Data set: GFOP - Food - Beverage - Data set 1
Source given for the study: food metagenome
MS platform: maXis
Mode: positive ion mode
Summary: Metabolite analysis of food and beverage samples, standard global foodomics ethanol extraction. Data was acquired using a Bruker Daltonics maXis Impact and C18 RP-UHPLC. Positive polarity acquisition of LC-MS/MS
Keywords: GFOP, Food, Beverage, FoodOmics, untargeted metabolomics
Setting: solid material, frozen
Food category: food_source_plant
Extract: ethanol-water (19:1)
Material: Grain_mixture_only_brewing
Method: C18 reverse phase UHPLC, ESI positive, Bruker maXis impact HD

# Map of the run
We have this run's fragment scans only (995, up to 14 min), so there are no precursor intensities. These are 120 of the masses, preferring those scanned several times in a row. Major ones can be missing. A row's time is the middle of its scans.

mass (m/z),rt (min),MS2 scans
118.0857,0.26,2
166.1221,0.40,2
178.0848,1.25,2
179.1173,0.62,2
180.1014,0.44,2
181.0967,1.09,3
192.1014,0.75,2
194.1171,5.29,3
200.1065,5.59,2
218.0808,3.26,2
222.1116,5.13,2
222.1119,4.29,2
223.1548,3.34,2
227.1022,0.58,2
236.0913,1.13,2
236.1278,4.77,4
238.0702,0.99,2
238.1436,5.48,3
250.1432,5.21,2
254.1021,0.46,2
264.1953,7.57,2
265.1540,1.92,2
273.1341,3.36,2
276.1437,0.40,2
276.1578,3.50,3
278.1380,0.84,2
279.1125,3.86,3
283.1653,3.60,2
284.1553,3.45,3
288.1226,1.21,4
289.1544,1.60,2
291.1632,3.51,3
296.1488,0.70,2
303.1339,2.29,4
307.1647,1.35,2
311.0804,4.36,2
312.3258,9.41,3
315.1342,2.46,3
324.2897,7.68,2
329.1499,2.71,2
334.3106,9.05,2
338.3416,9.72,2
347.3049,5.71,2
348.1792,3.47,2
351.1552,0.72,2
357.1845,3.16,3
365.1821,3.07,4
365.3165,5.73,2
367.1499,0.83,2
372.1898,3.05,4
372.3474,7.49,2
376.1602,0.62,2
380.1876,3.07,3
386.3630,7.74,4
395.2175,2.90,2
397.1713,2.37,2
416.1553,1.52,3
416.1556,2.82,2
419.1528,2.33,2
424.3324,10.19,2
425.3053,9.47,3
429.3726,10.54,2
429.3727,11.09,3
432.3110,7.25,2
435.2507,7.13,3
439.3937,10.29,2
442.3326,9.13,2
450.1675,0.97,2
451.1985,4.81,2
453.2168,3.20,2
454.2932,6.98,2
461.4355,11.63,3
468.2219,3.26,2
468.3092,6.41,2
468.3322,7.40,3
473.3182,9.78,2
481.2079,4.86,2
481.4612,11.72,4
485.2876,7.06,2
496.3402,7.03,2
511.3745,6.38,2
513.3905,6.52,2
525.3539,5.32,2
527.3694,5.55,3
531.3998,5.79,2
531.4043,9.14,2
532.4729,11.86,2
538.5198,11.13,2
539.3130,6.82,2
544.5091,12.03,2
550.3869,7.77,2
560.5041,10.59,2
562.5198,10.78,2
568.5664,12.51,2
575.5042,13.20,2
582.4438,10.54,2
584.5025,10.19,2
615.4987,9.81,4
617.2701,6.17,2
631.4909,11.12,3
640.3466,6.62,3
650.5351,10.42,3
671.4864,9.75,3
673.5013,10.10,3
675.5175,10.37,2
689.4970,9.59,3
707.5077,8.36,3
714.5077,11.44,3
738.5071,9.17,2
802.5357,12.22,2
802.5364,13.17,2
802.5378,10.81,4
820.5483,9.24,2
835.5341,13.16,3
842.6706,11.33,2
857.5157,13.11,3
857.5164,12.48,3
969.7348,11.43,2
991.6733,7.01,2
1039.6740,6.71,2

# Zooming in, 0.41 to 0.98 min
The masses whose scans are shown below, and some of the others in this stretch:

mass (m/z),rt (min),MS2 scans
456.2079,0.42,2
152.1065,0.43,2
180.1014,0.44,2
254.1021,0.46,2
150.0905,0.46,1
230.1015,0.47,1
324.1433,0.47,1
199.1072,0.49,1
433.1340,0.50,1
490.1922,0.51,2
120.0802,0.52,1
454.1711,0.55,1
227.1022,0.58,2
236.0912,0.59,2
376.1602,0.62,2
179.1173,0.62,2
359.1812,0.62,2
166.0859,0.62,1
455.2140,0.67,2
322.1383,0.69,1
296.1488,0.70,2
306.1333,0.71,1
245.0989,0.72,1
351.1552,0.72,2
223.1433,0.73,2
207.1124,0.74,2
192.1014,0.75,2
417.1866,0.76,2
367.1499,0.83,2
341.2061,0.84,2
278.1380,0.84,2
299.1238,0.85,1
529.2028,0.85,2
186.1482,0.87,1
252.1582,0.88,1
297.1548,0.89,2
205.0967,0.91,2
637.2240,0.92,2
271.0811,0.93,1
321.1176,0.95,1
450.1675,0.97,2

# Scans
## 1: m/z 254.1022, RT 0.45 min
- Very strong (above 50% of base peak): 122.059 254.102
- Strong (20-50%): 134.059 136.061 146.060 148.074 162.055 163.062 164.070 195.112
Composition C12H16NO5+; not identified further.
Candidates, with the chance of each:
- O=C(CNc1ccc(O)cc1)C(O)C(O)C(O)CO as [M+H-H2O]+ (in silico), p=0.05
- O=Cc1ccc2n1CC1(CC(O)C(CO)O1)OC2 as [M+H]+, p=0.05
- other, p=0.90
Assigned peaks:
- 122.059 = C7H8NO+
- 134.059 = C8H8NO+
- 146.060 = C9H8NO+
- 148.074 = C9H10NO+
- 162.055 = C9H8NO2+ (C3H8O3 lost)
- 163.062 = C9H9NO2+•
- 164.070 = C9H10NO2+ (C3H6O3 lost)
- 254.102 = C12H16NO5+ (precursor)

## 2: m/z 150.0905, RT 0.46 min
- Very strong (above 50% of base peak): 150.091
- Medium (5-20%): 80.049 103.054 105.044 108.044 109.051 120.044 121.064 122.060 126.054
Composition C9H12NO+; not identified further. A better scan would help confirm this.
Assigned peaks:
- 80.049 = C5H6N+ (C4H6O lost)
- 103.054 = C8H7+ (CH5NO lost)
- 108.044 = C6H6NO+ (C3H6 lost)
- 109.051 = C6H7NO+•
- 120.044 = C7H6NO+ (C2H6 lost)
- 121.064 = C8H9O+ (CH3N lost)
- 122.060 = C7H8NO+ (C2H4 lost)
- 150.091 = C9H12NO+ (precursor)

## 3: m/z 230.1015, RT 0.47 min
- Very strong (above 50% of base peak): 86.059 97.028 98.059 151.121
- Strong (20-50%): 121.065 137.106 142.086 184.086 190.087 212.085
Composition C10H16NO5+; not identified further. A better scan would help confirm this.

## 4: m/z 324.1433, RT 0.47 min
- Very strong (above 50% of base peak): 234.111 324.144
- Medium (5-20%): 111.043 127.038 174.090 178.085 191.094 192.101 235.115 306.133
Composition C16H22NO6+; not identified further.
Assigned peaks:
- 111.043 = C6H7O2+
- 127.038 = C6H7O3+
- 174.090 = C11H12NO+
- 178.085 = C10H12NO2+
- 191.094 = C11H13NO2+•
- 192.101 = C11H14NO2+
- 234.111 = C13H16NO3+ (C3H6O3 lost)
- 306.133 = C16H20NO5+ (H2O lost)
- 324.144 = C16H22NO6+ (precursor)

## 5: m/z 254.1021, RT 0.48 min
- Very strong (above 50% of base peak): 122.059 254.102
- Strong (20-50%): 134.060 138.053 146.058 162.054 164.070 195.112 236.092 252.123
Composition C12H16NO5+; not identified further.
Candidates, with the chance of each:
- O=C(CNc1ccc(O)cc1)C(O)C(O)C(O)CO as [M+H-H2O]+ (in silico), p=0.05
- O=Cc1ccc2n1CC1(CC(O)C(CO)O1)OC2 as [M+H]+, p=0.05
- other, p=0.90
Assigned peaks:
- 122.059 = C7H8NO+
- 134.060 = C8H8NO+
- 162.054 = C9H8NO2+ (C3H8O3 lost)
- 164.070 = C9H10NO2+ (C3H6O3 lost)
- 236.092 = C12H14NO4+ (H2O lost)
- 254.102 = C12H16NO5+ (precursor)

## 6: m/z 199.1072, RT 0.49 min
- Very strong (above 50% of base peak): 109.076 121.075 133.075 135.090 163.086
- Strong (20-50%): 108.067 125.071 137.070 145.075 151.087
Likely formula C9H14N2O3 ([M+H]+, ion C9H15N2O3+). Class: Diazines.
Candidates for C9H14N2O3 [M+H]+, with the chance of each:
- 2-Methyl-3-(2',3',4'-trihydroxybutyl)pyrazine, Cc1nccnc1CC(O)C(O)CO, p=0.36
- 4-(6-methylpyrazin-2-yl)butane-1,2,3-triol, Cc1cncc(CC(O)C(O)CO)n1, p=0.17
- other, p=0.47
Assigned peaks:
- 108.067 = C6H8N2+•
- 109.076 = C6H9N2+ (C3H6O3 lost)
- 121.075 = C7H9N2+ (C2H6O3 lost)
- 125.071 = C6H9N2O+ (C3H6O2 lost)
- 133.075 = C8H9N2+
- 137.070 = C7H9N2O+ (C2H6O2 lost)
- 145.075 = C9H9N2+ (3 H2O lost)
- 151.087 = C8H11N2O+ (CH4O2 lost)
- 163.086 = C9H11N2O+ (2 H2O lost)

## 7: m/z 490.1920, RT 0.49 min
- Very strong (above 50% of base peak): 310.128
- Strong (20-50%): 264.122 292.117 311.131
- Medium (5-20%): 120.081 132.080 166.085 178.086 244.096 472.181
Composition C21H32NO12+; not identified further. Class: Carboxylic acids and derivatives.
Assigned peaks:
- 120.081 = C8H10N+
- 132.080 = C9H10N+
- 166.085 = C9H12NO2+
- 178.086 = C10H12NO2+
- 244.096 = C14H14NO3+
- 264.122 = C14H18NO4+
- 292.117 = C15H18NO5+
- 310.128 = C15H20NO6+
- 472.181 = C21H30NO11+ (H2O lost)

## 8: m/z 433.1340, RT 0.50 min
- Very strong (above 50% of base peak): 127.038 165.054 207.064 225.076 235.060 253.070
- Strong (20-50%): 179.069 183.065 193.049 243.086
Precursor loses C6H12O6 to 253.070.

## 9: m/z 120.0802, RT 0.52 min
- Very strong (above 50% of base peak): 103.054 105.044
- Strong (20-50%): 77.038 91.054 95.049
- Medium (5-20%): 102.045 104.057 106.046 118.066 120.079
Composition C8H10N+; not identified further.
Assigned peaks:
- 77.038 = C6H5+ (C2H5N lost)
- 91.054 = C7H7+ (CH3N lost)
- 103.054 = C8H7+ (NH3 lost)
- 120.079 = C8H10N+ (precursor)

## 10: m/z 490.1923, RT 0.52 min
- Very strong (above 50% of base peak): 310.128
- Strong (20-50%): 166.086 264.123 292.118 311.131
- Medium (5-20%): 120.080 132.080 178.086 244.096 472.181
Likely formula C21H31NO12 ([M+H]+, ion C21H32NO12+). Class: Carboxylic acids and derivatives.
Candidates for C21H31NO12 [M+H]+, with the chance of each:
- O=C(O)C(Cc1ccccc1)NCC1(O)OCC(O)C(OC2OC(CO)C(O)C(O)C2O)C1O, p=0.24
- O=C(O)C(Cc1ccccc1)NCC1(O)OC(CO)C(OC2OC(CO)C(O)C(O)C2O)C1O (in silico), p=0.06
- other, p=0.70
Assigned peaks:
- 120.080 = C8H10N+
- 132.080 = C9H10N+
- 166.086 = C9H12NO2+
- 178.086 = C10H12NO2+
- 244.096 = C14H14NO3+
- 264.123 = C14H18NO4+
- 292.118 = C15H18NO5+
- 310.128 = C15H20NO6+
- 472.181 = C21H30NO11+ (H2O lost)

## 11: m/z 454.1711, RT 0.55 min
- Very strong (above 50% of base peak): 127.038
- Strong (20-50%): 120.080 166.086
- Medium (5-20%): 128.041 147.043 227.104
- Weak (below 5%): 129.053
Elutes with scan 10, and the two masses fit one molecule, C21H31NO12, as [M+H]+ there and [M+H-2H2O]+ here. So this ion is probably C21H28NO10+.
Assigned peaks:
- 120.080 = C8H10N+
- 127.038 = C6H7O3+
- 147.043 = C9H7O2+
- 166.086 = C9H12NO2+

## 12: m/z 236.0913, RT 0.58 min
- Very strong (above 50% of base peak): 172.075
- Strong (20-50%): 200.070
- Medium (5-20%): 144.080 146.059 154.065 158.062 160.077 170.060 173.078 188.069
Likely formula C12H13NO4 ([M+H]+, ion C12H14NO4+).
Assigned peaks:
- 144.080 = C10H10N+ (C2H4O4 lost)
- 146.059 = C9H8NO+ (C3H6O3 lost)
- 154.065 = C11H8N+
- 170.060 = C11H8NO+
- 172.075 = C11H10NO+ (CH2O2 + H2O lost)
- 188.069 = C11H10NO2+ (CH4O2 lost)
- 200.070 = C12H10NO2+ (2 H2O lost)

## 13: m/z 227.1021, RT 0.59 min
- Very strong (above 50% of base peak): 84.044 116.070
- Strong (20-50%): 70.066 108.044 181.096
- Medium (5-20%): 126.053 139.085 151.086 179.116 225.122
Likely formula C10H14N2O4 ([M+H]+, ion C10H15N2O4+).
Assigned peaks:
- 84.044 = C4H6NO+
- 108.044 = C6H6NO+
- 116.070 = C5H10NO2+
- 151.086 = C8H11N2O+ (C2H4O3 lost)
- 181.096 = C9H13N2O2+ (CH2O2 lost)

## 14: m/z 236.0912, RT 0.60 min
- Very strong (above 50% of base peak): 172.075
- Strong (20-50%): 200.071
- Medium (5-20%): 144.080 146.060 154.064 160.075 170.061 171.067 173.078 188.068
Likely formula C12H13NO4 ([M+H]+, ion C12H14NO4+).
Assigned peaks:
- 144.080 = C10H10N+ (C2H4O4 lost)
- 146.060 = C9H8NO+ (C3H6O3 lost)
- 154.064 = C11H8N+
- 160.075 = C10H10NO+ (C2H4O3 lost)
- 172.075 = C11H10NO+ (CH2O2 + H2O lost)
- 200.071 = C12H10NO2+ (2 H2O lost)

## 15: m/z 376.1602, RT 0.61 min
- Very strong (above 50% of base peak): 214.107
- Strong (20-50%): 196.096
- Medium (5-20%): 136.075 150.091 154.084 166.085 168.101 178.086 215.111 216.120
Likely formula C16H25NO9 ([M+H]+, ion C16H26NO9+).
Assigned peaks:
- 136.075 = C8H10NO+
- 150.091 = C9H12NO+
- 166.085 = C9H12NO2+
- 168.101 = C9H14NO2+
- 178.086 = C10H12NO2+
- 196.096 = C10H14NO3+
- 214.107 = C10H16NO4+

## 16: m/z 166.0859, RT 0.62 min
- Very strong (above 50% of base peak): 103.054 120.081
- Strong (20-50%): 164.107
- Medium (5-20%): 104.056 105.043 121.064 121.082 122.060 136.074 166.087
Likely formula C9H11NO2 ([M+H]+, ion C9H12NO2+).
Candidates for C9H11NO2 [M+H]+, with the chance of each:
- Phenylalanine, NC(Cc1ccccc1)C(=O)O, p=0.26
- other, p=0.74
Assigned peaks:
- 103.054 = C8H7+ (CH5NO2 lost)
- 120.081 = C8H10N+ (CH2O2 lost)
- 121.064 = C8H9O+ (CH3NO lost)
- 122.060 = C7H8NO+ (C2H4O lost)
- 136.074 = C8H10NO+ (CH2O lost)
- 166.087 = C9H12NO2+ (precursor)

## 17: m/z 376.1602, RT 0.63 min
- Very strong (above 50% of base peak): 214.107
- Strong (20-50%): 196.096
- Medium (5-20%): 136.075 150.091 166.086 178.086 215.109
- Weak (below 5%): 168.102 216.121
Likely formula C16H25NO9 ([M+H]+, ion C16H26NO9+).
Assigned peaks:
- 136.075 = C8H10NO+
- 150.091 = C9H12NO+
- 166.086 = C9H12NO2+
- 168.102 = C9H14NO2+
- 178.086 = C10H12NO2+
- 196.096 = C10H14NO3+
- 214.107 = C10H16NO4+

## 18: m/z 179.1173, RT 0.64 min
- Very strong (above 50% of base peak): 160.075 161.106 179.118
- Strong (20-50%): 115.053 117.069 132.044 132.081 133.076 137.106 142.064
Tentative composition C10H15N2O+.
Assigned peaks:
- 115.053 = C9H7+
- 117.069 = C9H9+ (CH6N2O lost)
- 132.081 = C9H10N+ (CH5NO lost)
- 133.076 = C8H9N2+ (C2H6O lost)
- 161.106 = C10H13N2+ (H2O lost)
- 179.118 = C10H15N2O+ (precursor)

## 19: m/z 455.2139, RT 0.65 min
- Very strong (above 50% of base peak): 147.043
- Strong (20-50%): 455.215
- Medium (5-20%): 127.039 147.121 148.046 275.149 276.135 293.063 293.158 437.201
Likely formula C20H30N4O8 ([M+H]+, ion C20H31N4O8+).
Assigned peaks:
- 127.039 = C6H7O3+
- 147.043 = C9H7O2+
- 293.063 = C12H11N3O6+•
- 293.158 = C13H25O7+
- 437.201 = C20H29N4O7+ (H2O lost)
- 455.215 = C20H31N4O8+ (precursor)

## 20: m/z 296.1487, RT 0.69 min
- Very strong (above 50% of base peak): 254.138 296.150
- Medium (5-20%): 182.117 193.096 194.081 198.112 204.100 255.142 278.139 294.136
Tentative composition C15H22NO5+.
Assigned peaks:
- 182.117 = C10H16NO2+
- 194.081 = C10H12NO3+
- 198.112 = C10H16NO3+ (C5H6O2 lost)
- 254.138 = C13H20NO4+ (C2H2O lost)
- 278.139 = C15H20NO4+ (H2O lost)
- 296.150 = C15H22NO5+ (precursor)

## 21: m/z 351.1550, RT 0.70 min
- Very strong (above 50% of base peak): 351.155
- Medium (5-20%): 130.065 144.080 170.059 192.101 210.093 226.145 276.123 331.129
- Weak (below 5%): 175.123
Tentative composition C17H23N2O6+. This spectrum alone may not be enough to confirm it.
Assigned peaks:
- 130.065 = C9H8N+
- 144.080 = C10H10N+
- 170.059 = C11H8NO+
- 175.123 = C11H15N2+
- 192.101 = C11H14NO2+
- 226.145 = C15H18N2+•
- 276.123 = C15H18NO4+ (C2H5NO2 lost)
- 351.155 = C17H23N2O6+ (precursor)

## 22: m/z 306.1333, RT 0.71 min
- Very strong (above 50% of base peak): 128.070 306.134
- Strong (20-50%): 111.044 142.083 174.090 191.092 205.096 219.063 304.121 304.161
Likely formula C16H19NO5 ([M+H]+, ion C16H20NO5+).

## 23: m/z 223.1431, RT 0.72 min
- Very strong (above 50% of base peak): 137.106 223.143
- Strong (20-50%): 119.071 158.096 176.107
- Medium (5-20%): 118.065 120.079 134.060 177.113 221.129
Tentative composition C12H19N2O2+.
Assigned peaks:
- 118.065 = C8H8N+
- 134.060 = C8H8NO+ (C4H11NO lost)
- 137.106 = C8H13N2+ (C4H6O2 lost)
- 158.096 = C11H12N+
- 176.107 = C11H14NO+ (CH5NO lost)
- 223.143 = C12H19N2O2+ (precursor)

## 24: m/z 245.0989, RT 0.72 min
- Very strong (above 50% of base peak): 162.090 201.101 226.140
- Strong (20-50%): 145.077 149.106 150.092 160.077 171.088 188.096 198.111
Small ions: 149.106 C9H13N2+.

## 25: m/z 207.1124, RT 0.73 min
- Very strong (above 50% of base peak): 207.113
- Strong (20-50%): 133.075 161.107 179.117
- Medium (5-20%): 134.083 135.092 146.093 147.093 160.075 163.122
Composition C11H15N2O2+; not identified further.
Assigned peaks:
- 133.075 = C8H9N2+ (C3H6O2 lost)
- 134.083 = C8H10N2+•
- 135.092 = C8H11N2+ (C3H4O2 lost)
- 160.075 = C10H10NO+ (CH5NO lost)
- 161.107 = C10H13N2+ (CH2O2 lost)
- 163.122 = C10H15N2+ (CO2 lost)
- 179.117 = C10H15N2O+ (CO lost)
- 207.113 = C11H15N2O2+ (precursor)

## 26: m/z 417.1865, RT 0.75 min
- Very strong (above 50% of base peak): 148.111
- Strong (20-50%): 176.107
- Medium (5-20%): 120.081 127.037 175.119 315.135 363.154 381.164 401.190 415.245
Precursor loses 2 H2O to 381.164, 3 H2O to 363.154. Small ions: 148.111 C10H14N+, 120.081 C8H10N+.

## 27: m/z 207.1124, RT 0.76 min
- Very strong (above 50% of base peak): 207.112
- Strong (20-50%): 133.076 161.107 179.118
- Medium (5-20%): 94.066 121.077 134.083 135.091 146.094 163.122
Likely formula C11H14N2O2 ([M+H]+, ion C11H15N2O2+).
Assigned peaks:
- 94.066 = C6H8N+
- 133.076 = C8H9N2+ (C3H6O2 lost)
- 134.083 = C8H10N2+•
- 135.091 = C8H11N2+ (C3H4O2 lost)
- 161.107 = C10H13N2+ (CH2O2 lost)
- 163.122 = C10H15N2+ (CO2 lost)
- 179.118 = C10H15N2O+ (CO lost)
- 207.112 = C11H15N2O2+ (precursor)

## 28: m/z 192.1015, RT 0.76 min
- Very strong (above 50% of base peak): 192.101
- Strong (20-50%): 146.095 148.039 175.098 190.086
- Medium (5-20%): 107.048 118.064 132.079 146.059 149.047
Composition C11H14NO2+; not identified further.
Assigned peaks:
- 146.059 = C9H8NO+ (C2H6O lost)
- 146.095 = C10H12N+ (CH2O2 lost)
- 148.039 = C8H6NO2+ (C3H8 lost)
- 149.047 = C8H7NO2+•
- 175.098 = C11H13NO+•
- 192.101 = C11H14NO2+ (precursor)

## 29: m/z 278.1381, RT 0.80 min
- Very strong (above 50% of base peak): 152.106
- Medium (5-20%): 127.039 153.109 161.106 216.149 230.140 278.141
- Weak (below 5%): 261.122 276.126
Likely formula C15H19NO4 ([M+H]+, ion C15H20NO4+).
Assigned peaks:
- 127.039 = C6H7O3+
- 152.106 = C9H14NO+
- 278.141 = C15H20NO4+ (precursor)

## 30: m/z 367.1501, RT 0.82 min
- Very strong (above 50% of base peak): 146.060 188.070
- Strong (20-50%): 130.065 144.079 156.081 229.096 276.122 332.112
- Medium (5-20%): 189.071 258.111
Level 3: C17H22N2O7 | [M+H]+ | 1-beta-D-Glucopyranosyl-L-tryptophan or isomer | NC(Cc1cn(C2OC(CO)C(O)C(O)C2O)c2ccccc12)C(=O)O.
Assigned peaks:
- 130.065 = C9H8N+
- 144.079 = C10H10N+
- 146.060 = C9H8NO+
- 156.081 = C11H10N+
- 188.070 = C11H10NO2+
- 229.096 = C13H13N2O2+
- 258.111 = C15H16NO3+
- 276.122 = C15H18NO4+ (C2H5NO3 lost)
- 332.112 = C17H18NO6+ (H2O + NH3 lost)

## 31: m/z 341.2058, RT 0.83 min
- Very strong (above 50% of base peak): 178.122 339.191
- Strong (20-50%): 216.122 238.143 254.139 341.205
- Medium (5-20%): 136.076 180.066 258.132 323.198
Composition C17H29N2O5+; not identified further.
Candidates for C17H28N2O5 [M+H]+, with the chance of each:
- COCC(=O)NCC1OC(Cc2cc(C(C)(C)C)on2)CCC1O (in silico), p=0.15
- other, p=0.85
Assigned peaks:
- 136.076 = C8H10NO+
- 178.122 = C11H16NO+
- 180.066 = C9H10NO3+
- 216.122 = C10H18NO4+
- 238.143 = C13H20NO3+
- 254.139 = C13H20NO4+ (C4H9NO lost)
- 258.132 = C12H20NO5+ (C5H9N lost)
- 341.205 = C17H29N2O5+ (precursor)

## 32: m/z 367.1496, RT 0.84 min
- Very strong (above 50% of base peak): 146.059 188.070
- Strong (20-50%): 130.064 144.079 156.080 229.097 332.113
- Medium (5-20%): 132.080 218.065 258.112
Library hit: 1-beta-D-Glucopyranosyl-L-tryptophan; C17H22N2O7; [M+H]+; C1(O)C(O)C(CO)OC(n2cc(CC(N)C(=O)O)c3ccccc32)C1O. Compound class: Nucleoside and nucleotide analogues.
Assigned peaks:
- 130.064 = C9H8N+ indolylmethyl (quinolinium)
- 132.080 = C9H10N+
- 144.079 = C10H10N+
- 146.059 = C9H8NO+
- 156.080 = C11H10N+
- 188.070 = C11H10NO2+
- 218.065 = C8H12NO6+
- 229.097 = C13H13N2O2+
- 258.112 = C15H16NO3+
- 332.113 = C17H18NO6+ (H2O + NH3 lost)

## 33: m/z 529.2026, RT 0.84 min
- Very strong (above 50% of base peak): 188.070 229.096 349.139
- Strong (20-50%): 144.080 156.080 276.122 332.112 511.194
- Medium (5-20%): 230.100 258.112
Likely formula C23H32N2O12 ([M+H]+, ion C23H33N2O12+).
Assigned peaks:
- 144.080 = C10H10N+
- 156.080 = C11H10N+
- 188.070 = C11H10NO2+
- 229.096 = C13H13N2O2+
- 258.112 = C15H16NO3+
- 276.122 = C15H18NO4+
- 332.112 = C17H18NO6+
- 349.139 = C17H21N2O6+

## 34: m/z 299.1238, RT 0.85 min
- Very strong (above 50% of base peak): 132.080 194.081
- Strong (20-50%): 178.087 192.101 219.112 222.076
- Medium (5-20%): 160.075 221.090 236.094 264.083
Tentative composition C13H19N2O6+.
Assigned peaks:
- 132.080 = C9H10N+
- 160.075 = C10H10NO+
- 178.087 = C10H12NO2+
- 192.101 = C11H14NO2+
- 194.081 = C10H12NO3+
- 219.112 = C12H15N2O2+ (CH4O4 lost)
- 221.090 = C11H13N2O3+ (C2H6O3 lost)
- 222.076 = C11H12NO4+ (C2H7NO2 lost)

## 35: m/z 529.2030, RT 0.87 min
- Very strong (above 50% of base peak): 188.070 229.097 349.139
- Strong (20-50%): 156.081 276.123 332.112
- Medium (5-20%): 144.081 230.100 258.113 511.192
Likely formula C23H32N2O12 ([M+H]+, ion C23H33N2O12+).
Assigned peaks:
- 144.081 = C10H10N+
- 156.081 = C11H10N+
- 188.070 = C11H10NO2+
- 229.097 = C13H13N2O2+
- 258.113 = C15H16NO3+
- 276.123 = C15H18NO4+
- 332.112 = C17H18NO6+
- 349.139 = C17H21N2O6+
- 511.192 = C23H31N2O11+ (H2O lost)

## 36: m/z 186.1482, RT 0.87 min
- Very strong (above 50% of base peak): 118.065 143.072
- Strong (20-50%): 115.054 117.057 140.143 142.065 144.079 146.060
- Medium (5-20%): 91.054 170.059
Likely formula C10H19NO2 ([M+H]+, ion C10H20NO2+). Some main peaks are unassigned, so the spectrum may be mixed.

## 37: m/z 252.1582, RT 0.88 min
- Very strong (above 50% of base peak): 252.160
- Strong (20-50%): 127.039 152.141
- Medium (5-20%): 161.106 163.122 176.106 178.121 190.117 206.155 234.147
Precursor loses H2O to 234.147.

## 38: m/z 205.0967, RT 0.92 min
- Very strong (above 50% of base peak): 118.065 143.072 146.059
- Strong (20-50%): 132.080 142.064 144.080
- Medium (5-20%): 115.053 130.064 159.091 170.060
Putatively Tryptophan (C11H12N2O2, [M+H]+): NC(Cc1c[nH]c2ccccc12)C(=O)O Regioisomers cannot be ruled out by MS2.
Assigned peaks:
- 115.053 = C9H7+ (C2H6N2O2 lost)
- 118.065 = C8H8N+ from *c1c[nH]c2ccccc12
- 130.064 = C9H8N+ indolylmethyl (quinolinium)
- 132.080 = C9H10N+ from *Cc1c[nH]c2ccccc12
- 142.064 = C10H8N+ (CH5NO2 lost)
- 143.072 = C10H9N+•
- 144.080 = C10H10N+ (CH3NO2 lost)
- 146.059 = C9H8NO+ (C2H5NO lost)
- 159.091 = C10H11N2+ tryptophan immonium
- 170.060 = C11H8NO+ (H2O + NH3 lost)

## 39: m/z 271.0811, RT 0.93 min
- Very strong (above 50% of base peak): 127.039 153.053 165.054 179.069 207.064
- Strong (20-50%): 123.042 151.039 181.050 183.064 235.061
Likely formula C12H14O7 ([M+H]+, ion C12H15O7+).
Assigned peaks:
- 127.039 = C6H7O3+
- 151.039 = C8H7O3+
- 153.053 = C8H9O3+
- 165.054 = C9H9O3+
- 179.069 = C10H11O3+ (C2H4O4 lost)
- 183.064 = C9H11O4+ (C3H4O3 lost)
- 207.064 = C11H11O4+ (CH2O2 + H2O lost)

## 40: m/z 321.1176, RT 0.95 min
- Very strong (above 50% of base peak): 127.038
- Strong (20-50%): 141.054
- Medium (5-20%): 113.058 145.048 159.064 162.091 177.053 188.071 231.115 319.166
Tentative composition C13H21O9+.
Assigned peaks:
- 127.038 = C6H7O3+
- 141.054 = C7H9O3+
- 159.064 = C7H11O4+
- 177.053 = C10H9O3+

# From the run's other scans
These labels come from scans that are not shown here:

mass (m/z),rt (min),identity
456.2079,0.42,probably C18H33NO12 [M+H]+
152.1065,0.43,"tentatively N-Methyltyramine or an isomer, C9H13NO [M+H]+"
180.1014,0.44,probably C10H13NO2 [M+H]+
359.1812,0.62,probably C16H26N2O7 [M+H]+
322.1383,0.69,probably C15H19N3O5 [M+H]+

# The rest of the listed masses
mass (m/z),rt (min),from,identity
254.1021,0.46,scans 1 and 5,C12H16NO5+
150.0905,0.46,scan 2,probably C9H12NO+
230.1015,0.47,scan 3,probably C10H16NO5+
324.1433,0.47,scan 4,C16H22NO6+
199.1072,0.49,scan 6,probably C9H14N2O3 [M+H]+
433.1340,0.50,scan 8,not assigned
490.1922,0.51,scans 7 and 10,probably C21H31NO12 [M+H]+
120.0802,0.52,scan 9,C8H10N+
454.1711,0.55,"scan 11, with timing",probably [M+H-2H2O]+ of the molecule that gives 490.1922 (C21H31NO12)
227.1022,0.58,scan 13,probably C10H14N2O4 [M+H]+
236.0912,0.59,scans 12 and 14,probably C12H13NO4 [M+H]+
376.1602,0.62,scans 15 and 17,probably C16H25NO9 [M+H]+
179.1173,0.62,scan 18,tentatively C10H15N2O+
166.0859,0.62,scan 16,probably C9H11NO2 [M+H]+
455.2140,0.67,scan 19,probably C20H30N4O8 [M+H]+
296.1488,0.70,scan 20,tentatively C15H22NO5+
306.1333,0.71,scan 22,probably C16H19NO5 [M+H]+
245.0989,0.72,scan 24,not assigned
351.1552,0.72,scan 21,tentatively C17H23N2O6+
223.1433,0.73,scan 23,tentatively C12H19N2O2+
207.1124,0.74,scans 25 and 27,probably C11H14N2O2 [M+H]+
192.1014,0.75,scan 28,C11H14NO2+
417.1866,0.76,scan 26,not assigned
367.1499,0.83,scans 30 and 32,"putatively 1-beta-D-Glucopyranosyl-L-tryptophan, C17H22N2O7 [M+H]+"
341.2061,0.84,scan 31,C17H29N2O5+
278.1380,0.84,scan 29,probably C15H19NO4 [M+H]+
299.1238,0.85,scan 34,tentatively C13H19N2O6+
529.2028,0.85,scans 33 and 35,probably C23H32N2O12 [M+H]+
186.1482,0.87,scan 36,probably C10H19NO2 [M+H]+ (the spectrum may be mixed)
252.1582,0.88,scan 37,not assigned
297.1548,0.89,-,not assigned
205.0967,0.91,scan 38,"putatively Tryptophan, C11H12N2O2 [M+H]+"
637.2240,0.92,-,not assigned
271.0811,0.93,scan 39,probably C12H14O7 [M+H]+
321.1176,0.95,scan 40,tentatively C13H21O9+
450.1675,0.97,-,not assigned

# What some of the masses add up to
- At 0.51 min, 2 masses probably come from one molecule, C21H31NO12: 490.1922 [M+H]+ and 454.1711 [M+H-2H2O]+.